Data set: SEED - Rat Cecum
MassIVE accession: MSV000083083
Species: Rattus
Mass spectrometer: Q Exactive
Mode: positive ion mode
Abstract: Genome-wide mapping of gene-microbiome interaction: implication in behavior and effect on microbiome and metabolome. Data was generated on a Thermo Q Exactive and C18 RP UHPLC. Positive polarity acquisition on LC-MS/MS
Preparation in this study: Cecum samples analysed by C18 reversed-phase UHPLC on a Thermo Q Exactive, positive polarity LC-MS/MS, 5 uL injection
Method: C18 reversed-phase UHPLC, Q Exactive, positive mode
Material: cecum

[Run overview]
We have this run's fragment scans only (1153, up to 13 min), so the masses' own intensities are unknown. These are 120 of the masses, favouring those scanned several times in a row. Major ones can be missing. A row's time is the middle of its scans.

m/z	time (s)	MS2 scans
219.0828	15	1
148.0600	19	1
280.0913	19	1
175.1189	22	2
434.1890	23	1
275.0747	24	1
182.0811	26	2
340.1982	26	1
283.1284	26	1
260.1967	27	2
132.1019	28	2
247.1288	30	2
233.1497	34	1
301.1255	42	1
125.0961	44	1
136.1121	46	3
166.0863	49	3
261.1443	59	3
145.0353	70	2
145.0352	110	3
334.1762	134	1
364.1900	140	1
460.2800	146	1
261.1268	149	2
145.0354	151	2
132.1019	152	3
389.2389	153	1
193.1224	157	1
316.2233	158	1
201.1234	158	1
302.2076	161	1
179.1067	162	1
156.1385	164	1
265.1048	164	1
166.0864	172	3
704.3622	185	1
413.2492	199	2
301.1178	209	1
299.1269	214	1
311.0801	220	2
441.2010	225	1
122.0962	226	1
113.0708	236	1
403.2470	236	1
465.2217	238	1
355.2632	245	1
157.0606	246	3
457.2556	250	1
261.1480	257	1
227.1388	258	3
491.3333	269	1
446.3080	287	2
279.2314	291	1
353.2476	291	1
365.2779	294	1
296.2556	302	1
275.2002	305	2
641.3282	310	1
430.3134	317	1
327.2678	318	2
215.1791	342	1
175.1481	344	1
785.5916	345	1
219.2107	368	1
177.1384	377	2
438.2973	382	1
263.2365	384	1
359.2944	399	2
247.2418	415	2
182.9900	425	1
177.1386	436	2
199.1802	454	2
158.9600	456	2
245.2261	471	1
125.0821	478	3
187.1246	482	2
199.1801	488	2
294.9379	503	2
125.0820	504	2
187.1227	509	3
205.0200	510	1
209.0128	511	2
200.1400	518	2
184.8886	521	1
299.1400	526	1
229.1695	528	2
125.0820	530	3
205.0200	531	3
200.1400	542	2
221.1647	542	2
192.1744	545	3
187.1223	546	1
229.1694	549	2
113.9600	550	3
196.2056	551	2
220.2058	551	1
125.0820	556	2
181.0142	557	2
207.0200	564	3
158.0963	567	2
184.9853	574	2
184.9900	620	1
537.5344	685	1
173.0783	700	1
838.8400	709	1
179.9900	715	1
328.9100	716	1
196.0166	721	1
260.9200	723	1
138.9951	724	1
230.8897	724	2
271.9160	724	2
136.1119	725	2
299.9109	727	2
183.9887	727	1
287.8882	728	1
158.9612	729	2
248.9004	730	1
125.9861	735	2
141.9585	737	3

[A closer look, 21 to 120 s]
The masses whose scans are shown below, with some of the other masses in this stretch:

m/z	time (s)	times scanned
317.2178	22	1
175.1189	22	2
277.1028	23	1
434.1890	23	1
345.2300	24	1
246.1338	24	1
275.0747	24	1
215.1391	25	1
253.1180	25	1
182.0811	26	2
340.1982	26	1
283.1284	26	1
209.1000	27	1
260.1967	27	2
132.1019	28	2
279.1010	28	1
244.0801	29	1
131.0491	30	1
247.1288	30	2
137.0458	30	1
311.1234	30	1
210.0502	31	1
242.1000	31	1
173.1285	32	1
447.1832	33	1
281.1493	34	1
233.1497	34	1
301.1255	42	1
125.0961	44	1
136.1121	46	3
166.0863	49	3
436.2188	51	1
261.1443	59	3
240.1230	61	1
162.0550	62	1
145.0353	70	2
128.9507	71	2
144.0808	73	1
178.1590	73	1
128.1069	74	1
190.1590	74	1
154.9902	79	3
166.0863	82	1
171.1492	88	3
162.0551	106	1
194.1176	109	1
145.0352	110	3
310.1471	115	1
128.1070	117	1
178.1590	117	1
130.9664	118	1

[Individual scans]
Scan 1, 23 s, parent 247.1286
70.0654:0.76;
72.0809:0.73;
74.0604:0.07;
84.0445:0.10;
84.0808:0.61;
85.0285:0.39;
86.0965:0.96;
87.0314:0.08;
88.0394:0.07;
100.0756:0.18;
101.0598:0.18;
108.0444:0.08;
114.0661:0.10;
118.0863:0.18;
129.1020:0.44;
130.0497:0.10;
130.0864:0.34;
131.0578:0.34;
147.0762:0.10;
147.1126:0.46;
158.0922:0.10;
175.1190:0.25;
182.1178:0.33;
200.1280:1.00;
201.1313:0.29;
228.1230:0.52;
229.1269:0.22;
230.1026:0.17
Ion formula C10H19N2O5+; adduct and structure open. Class: Carboxylic acids and derivatives.
Peak assignments:
  230.1026 = C10H16NO5+ loss of NH3
  147.1126 = C6H15N2O2+
  147.0762 = C5H11N2O3+
  130.0864 = C6H12NO2+
  130.0497 = C5H8NO3+
  129.1020 = C6H13N2O+
  118.0863 = C5H12NO2+
  108.0444 = C6H6NO+
  101.0598 = C5H9O2+
  100.0756 = C5H10NO+
  88.0394 = C3H6NO2+
  86.0965 = C5H12N+
  85.0285 = C4H5O2+
  84.0808 = C5H10N+
  84.0445 = C4H6NO+
  74.0604 = C3H8NO+
  72.0809 = C4H10N+
  70.0654 = C4H8N+

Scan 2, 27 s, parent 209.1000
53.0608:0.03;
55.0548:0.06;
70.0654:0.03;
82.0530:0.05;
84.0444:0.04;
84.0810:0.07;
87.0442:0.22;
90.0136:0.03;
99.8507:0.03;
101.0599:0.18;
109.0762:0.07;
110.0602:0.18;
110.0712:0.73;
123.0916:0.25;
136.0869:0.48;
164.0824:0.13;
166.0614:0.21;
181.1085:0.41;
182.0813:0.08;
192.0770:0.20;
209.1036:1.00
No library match. Formula: undetermined. Fragments with one fitting formula: 136.0869 C7H10N3+, 110.0712 C5H8N3+, 110.0602 C6H8NO+, 109.0762 C6H9N2+, 84.0810 C5H10N+, 84.0444 C4H6NO+, 55.0548 C4H7+. Possible markers: 110.0712 (histidine immonium).

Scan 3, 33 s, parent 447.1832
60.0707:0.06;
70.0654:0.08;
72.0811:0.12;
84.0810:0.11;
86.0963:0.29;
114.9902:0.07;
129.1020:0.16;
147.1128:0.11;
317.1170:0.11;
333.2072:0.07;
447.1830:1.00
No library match. Formula: undetermined. Fragments with one fitting formula: 147.1128 C6H15N2O2+, 86.0963 C5H12N+, 84.0810 C5H10N+, 72.0811 C4H10N+, 70.0654 C4H8N+. Possible markers: 86.0963 (leucine or isoleucine immonium), 84.0810 (lysine or pipecolate immonium), 70.0654 (proline immonium).

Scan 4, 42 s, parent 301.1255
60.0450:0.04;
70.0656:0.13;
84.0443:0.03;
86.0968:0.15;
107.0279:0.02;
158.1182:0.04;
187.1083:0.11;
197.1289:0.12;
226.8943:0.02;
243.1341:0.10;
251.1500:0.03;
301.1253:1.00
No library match. Formula: undetermined. Fragments with one fitting formula: 86.0968 C5H12N+, 84.0443 C4H6NO+, 70.0656 C4H8N+, 60.0450 C2H6NO+. Possible markers: 86.0968 (leucine or isoleucine immonium), 84.0443 (glutamate or glutamine fragment), 70.0656 (proline immonium).

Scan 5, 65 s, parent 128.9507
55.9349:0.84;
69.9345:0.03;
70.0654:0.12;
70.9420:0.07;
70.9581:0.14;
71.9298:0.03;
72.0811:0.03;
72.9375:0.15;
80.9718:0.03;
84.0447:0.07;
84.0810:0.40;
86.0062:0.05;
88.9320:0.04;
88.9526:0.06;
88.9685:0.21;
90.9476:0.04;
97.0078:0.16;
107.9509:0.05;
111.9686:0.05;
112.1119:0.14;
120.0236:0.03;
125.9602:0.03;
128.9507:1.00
Reads as inorganic or metal-containing ion.

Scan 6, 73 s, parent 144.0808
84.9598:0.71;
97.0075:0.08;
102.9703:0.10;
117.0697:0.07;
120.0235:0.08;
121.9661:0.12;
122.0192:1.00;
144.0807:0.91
Reads as inorganic or metal-containing ion. A better scan would help confirm this.

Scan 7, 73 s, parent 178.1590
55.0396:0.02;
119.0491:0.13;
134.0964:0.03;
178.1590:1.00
Tentative composition C12H20N+.

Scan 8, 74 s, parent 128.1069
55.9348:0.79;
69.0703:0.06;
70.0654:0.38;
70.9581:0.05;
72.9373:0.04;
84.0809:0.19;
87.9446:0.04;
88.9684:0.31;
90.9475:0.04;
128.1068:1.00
Tentative composition C7H14NO+.

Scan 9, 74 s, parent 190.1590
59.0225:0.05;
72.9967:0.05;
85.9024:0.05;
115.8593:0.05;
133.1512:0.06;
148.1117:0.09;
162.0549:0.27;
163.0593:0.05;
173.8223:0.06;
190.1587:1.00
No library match. Formula: undetermined. Losses from the precursor: C3H6 to 148.1117. Fragments with one fitting formula: 148.1117 C10H14N+.

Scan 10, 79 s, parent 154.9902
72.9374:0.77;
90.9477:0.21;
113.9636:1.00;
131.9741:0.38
Reads as inorganic or metal-containing ion.

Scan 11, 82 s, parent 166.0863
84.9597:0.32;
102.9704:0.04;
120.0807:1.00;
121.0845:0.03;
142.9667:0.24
[M+H]+ of C9H11NO2, probably Phenylalanine, NC(Cc1ccccc1)C(=O)O. A better scan would help confirm this.
Possible structures for C9H11NO2 [M+H]+ (probability):
  Phenylalanine, NC(Cc1ccccc1)C(=O)O (81%)
  none of these (19%)
Peak assignments:
  120.0807 = C8H10N+ phenylalanine immonium

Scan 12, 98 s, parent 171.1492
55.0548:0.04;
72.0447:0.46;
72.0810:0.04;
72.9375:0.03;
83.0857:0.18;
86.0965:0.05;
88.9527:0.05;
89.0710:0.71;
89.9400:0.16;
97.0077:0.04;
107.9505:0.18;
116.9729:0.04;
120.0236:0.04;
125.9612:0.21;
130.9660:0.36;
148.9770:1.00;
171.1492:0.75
Tentative composition C9H19N2O+.

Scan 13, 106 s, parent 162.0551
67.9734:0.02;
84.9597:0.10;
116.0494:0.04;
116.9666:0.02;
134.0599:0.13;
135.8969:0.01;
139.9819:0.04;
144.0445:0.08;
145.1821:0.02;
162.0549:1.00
Tentative composition C9H8NO2+.
Possible structures for C9H7NO2 [M+H]+ (probability):
  quinoline-2,6-diol, Oc1ccc2nc(O)ccc2c1 (6%)
  Quinoline-4,8-diol, Oc1ccnc2c(O)cccc12 (4%)
  2,8-Quinolinediol, O=c1ccc2cccc(O)c2[nH]1 (4%)
  2,4-Quinolinediol, Oc1cc(O)c2ccccc2n1 (4%)
  none of these (82%)
Peak assignments:
  162.0549 = precursor
  144.0445 = C9H6NO+ loss of H2O
  134.0599 = C8H8NO+ loss of CO
  116.0494 = C8H6N+ loss of CH2O2

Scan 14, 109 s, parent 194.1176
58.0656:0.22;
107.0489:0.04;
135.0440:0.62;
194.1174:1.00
[M]+ of C11H16NO2; best candidate, uncertain: (4-carboxyphenyl)methyl-trimethylazanium, C[N+](C)(C)Cc1ccc(C(=O)O)cc1.
Possible structures for C11H16NO2 [M]+ (probability):
  (4-carboxyphenyl)methyl-trimethylazanium, C[N+](C)(C)Cc1ccc(C(=O)O)cc1 (58%)
  (3-carboxyphenyl)methyl-trimethylazanium, C[N+](C)(C)Cc1cccc(C(=O)O)c1 (6%)
  none of these (36%)
Peak assignments:
  194.1174 = precursor
  135.0440 = C8H7O2+ loss of C3H9N
  107.0489 = C7H7O+ loss of C4H9NO
  58.0656 = C3H8N+

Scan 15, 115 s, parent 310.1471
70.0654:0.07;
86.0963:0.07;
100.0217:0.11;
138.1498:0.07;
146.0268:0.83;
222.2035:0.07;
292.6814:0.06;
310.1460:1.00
Tentative composition C16H24NO3S+.
Possible structures for C16H23NO3S [M+H]+ (probability):
  CCC(C)(C)c1ccc(OCC2NC(C(=O)O)CS2)cc1 (13%)
  Cc1ccc(C(C)(C)C)c(OCC2NC(C(=O)O)CS2)c1 (6%)
  none of these (81%)
Peak assignments:
  310.1460 = precursor
  146.0268 = C5H8NO2S+
  100.0217 = C4H6NS+
  86.0963 = C5H12N+
  70.0654 = C4H8N+

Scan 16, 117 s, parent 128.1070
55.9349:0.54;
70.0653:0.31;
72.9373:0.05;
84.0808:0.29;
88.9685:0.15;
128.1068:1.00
Ion formula C7H14NO+; adduct and structure open.

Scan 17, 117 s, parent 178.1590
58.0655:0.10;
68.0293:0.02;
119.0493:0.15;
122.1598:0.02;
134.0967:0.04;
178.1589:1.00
C12H20N+; most likely C12H19N as [M+H]+. No structure assigned.

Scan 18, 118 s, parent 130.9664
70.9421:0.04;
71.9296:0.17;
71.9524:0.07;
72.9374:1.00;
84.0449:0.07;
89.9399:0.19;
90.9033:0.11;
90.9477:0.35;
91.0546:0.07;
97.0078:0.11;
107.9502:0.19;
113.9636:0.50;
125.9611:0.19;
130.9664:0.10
Reads as inorganic or metal-containing ion.

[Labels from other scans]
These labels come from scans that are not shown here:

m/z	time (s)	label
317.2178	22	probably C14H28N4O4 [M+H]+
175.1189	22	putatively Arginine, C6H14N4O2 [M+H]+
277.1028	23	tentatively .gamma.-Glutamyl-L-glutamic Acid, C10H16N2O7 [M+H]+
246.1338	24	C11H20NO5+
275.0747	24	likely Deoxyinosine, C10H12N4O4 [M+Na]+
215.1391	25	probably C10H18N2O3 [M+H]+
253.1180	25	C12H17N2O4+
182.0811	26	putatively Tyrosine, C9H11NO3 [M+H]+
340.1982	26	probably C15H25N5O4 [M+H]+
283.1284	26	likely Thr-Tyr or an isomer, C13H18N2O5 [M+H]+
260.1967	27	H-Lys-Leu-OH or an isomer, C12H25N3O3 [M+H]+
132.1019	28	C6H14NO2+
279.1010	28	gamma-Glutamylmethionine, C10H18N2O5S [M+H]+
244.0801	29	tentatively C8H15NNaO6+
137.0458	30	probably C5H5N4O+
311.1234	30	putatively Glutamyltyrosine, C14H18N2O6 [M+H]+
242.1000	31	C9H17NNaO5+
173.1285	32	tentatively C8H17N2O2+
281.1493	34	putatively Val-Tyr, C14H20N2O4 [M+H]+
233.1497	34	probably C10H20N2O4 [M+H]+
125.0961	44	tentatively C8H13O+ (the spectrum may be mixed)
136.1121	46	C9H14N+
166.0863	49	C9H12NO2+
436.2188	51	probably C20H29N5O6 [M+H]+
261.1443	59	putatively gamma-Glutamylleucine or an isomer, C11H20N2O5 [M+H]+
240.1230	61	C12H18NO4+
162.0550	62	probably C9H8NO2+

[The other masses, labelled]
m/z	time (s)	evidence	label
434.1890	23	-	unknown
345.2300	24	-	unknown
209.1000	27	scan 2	unknown
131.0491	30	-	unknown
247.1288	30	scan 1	C10H19N2O5+
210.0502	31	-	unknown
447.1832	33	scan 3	unknown
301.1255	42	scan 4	unknown
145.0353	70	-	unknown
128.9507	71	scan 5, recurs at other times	probably an inorganic or metal-containing ion (perhaps background, or a peak's tail)
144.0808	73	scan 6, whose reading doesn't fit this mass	unknown
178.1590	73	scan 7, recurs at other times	tentatively C12H20N+ (perhaps background, or a peak's tail)
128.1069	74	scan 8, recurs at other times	tentatively C7H14NO+ (perhaps background, or a peak's tail)
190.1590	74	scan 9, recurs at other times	unknown (perhaps background, or a peak's tail)
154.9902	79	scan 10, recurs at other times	probably an inorganic or metal-containing ion (perhaps background, or a peak's tail)
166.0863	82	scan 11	likely Phenylalanine, C9H11NO2 [M+H]+
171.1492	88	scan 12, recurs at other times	tentatively C9H19N2O+ (perhaps background, or a peak's tail)
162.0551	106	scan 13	tentatively C9H8NO2+
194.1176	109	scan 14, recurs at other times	tentatively (4-carboxyphenyl)methyl-trimethylazanium, C11H16NO2 [M]+, usually a lab contaminant (perhaps background, or a peak's tail)
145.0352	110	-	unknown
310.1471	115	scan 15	tentatively C16H24NO3S+
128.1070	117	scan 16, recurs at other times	probably C7H14NO+ (perhaps background, or a peak's tail)
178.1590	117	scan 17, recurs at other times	probably C12H19N [M+H]+ (perhaps background, or a peak's tail)
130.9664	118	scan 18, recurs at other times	probably an inorganic or metal-containing ion (perhaps background, or a peak's tail)